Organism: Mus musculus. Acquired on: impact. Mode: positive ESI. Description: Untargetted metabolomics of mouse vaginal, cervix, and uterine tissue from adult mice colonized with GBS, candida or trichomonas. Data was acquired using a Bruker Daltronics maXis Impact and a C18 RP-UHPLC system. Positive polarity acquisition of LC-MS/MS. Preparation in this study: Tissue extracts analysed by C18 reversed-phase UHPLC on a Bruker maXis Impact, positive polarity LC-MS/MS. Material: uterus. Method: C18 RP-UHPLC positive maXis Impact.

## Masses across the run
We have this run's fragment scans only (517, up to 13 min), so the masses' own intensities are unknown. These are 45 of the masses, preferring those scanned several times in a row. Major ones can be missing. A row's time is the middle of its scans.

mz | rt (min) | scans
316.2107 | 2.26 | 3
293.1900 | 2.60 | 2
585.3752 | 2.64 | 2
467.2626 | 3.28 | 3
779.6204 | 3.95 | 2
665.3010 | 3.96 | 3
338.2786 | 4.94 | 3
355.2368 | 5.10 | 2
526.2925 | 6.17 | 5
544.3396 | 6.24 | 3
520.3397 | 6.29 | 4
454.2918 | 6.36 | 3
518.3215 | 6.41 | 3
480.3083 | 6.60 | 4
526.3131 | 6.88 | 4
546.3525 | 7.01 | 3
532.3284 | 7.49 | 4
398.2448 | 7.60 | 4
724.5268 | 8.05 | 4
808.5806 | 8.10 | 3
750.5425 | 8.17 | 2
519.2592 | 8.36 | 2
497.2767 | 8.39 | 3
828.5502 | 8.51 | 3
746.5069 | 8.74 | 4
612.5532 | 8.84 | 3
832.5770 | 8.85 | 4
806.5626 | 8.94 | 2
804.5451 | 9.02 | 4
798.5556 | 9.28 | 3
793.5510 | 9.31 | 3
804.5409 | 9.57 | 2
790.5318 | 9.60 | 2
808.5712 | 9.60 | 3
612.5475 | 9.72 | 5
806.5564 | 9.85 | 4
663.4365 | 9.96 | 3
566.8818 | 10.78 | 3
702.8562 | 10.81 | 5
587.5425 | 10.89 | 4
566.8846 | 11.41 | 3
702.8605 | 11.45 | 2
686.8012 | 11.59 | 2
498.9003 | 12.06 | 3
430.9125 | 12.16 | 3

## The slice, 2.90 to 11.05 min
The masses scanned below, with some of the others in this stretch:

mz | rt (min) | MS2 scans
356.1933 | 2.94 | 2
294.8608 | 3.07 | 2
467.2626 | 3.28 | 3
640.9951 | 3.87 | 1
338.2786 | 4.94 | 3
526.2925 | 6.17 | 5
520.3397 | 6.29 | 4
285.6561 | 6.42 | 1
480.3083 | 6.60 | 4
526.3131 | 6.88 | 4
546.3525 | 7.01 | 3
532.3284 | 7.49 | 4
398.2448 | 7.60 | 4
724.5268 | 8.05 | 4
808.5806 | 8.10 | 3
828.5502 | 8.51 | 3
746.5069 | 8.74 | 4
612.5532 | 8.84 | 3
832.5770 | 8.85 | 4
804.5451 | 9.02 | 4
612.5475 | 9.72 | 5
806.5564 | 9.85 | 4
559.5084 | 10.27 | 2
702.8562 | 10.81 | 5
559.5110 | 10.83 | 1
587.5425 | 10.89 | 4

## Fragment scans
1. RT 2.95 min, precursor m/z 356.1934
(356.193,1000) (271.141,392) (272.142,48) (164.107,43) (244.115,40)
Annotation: Likely formula C18H27N3O3 ([M+Na]+, ion C18H27N3NaO3+). Another ion of the same compound would help confirm this.
Annotated peaks: 164.107 C10H14NO+ (C8H13N2NaO2 lost); 271.141 C14H20N2NaO2+ (C4H7NO lost); 356.193 C18H27N3NaO3+ (precursor)

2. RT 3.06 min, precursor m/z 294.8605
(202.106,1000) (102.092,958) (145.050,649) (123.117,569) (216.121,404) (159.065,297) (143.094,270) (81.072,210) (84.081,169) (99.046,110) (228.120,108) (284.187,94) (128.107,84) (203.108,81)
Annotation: Low-mass fragments fit 84.081 C5H10N+.

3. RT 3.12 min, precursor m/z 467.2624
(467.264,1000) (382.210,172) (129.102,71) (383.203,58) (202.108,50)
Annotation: Likely formula C24H36N4O4 ([M+Na]+, ion C24H36N4NaO4+). This scan alone may not settle the call.
Candidates for C24H36N4O4 [M+Na]+, with the chance of each: CC(C)NC(=O)N1CCC(CC(=O)O)C(CCN2CC3CC(C2)c2cccc(=O)n2C3)C1 (0.10); CCCNC(=O)N(C)CC1Oc2ncc(C3=CCCC3)cc2C(=O)N(C(C)CO)CC1C (0.04); other (0.86)
Annotated peaks: 129.102 C6H13N2O+; 202.108 C9H16NO4+; 382.210 C20H29N3NaO3+ (C4H7NO lost); 467.264 C24H36N4NaO4+ (precursor)

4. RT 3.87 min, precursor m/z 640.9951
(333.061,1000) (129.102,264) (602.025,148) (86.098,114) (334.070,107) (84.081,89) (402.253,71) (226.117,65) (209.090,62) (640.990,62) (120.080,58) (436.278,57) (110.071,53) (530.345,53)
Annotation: Low-mass fragments fit 129.102 C6H13N2O+, 120.080 C8H10N+, 110.071 C5H8N3+, 84.081 C5H10N+.

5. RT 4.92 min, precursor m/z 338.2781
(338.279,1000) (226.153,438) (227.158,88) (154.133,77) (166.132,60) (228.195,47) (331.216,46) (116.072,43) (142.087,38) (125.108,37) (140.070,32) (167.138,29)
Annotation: Low-mass fragments fit 125.108 C7H13N2+.

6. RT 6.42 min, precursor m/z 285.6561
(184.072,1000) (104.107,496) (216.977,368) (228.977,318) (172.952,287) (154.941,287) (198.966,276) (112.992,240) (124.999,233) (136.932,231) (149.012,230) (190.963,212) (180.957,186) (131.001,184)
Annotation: Reads as inorganic or metal-containing ion. This scan alone may not settle the call.

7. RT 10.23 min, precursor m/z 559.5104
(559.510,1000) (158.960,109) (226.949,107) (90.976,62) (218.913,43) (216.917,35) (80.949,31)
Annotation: Reads as inorganic or metal-containing ion.

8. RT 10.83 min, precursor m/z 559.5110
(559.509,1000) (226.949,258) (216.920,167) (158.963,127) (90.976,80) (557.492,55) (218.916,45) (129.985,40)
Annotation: Reads as inorganic or metal-containing ion.

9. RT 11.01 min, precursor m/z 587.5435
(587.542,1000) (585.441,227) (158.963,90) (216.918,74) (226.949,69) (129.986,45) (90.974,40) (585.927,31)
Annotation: Reads as inorganic or metal-containing ion.

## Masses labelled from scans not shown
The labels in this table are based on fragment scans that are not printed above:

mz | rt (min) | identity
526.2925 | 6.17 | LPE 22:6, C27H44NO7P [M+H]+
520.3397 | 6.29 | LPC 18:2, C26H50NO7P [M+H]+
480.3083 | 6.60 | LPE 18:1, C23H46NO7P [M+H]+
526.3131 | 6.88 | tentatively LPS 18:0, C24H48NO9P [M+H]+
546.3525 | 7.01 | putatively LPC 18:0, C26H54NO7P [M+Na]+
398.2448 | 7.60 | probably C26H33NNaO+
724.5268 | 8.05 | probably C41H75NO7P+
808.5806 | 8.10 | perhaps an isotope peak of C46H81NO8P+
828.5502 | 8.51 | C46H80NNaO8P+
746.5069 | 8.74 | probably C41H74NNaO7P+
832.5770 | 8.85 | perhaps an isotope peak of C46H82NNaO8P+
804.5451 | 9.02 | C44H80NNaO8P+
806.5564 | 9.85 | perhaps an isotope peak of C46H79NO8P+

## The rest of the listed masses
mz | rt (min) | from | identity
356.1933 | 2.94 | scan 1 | probably C18H27N3O3 [M+Na]+
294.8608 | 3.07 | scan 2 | unknown
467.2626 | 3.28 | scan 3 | probably C24H36N4O4 [M+Na]+
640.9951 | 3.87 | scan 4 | unknown
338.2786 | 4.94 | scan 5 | unknown
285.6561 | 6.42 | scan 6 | probably an inorganic or metal-containing ion
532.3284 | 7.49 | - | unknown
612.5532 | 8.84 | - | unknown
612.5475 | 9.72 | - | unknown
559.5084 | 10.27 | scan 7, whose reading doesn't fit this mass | unknown
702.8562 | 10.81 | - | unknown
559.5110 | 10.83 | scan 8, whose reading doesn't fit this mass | unknown
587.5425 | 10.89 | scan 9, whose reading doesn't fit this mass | unknown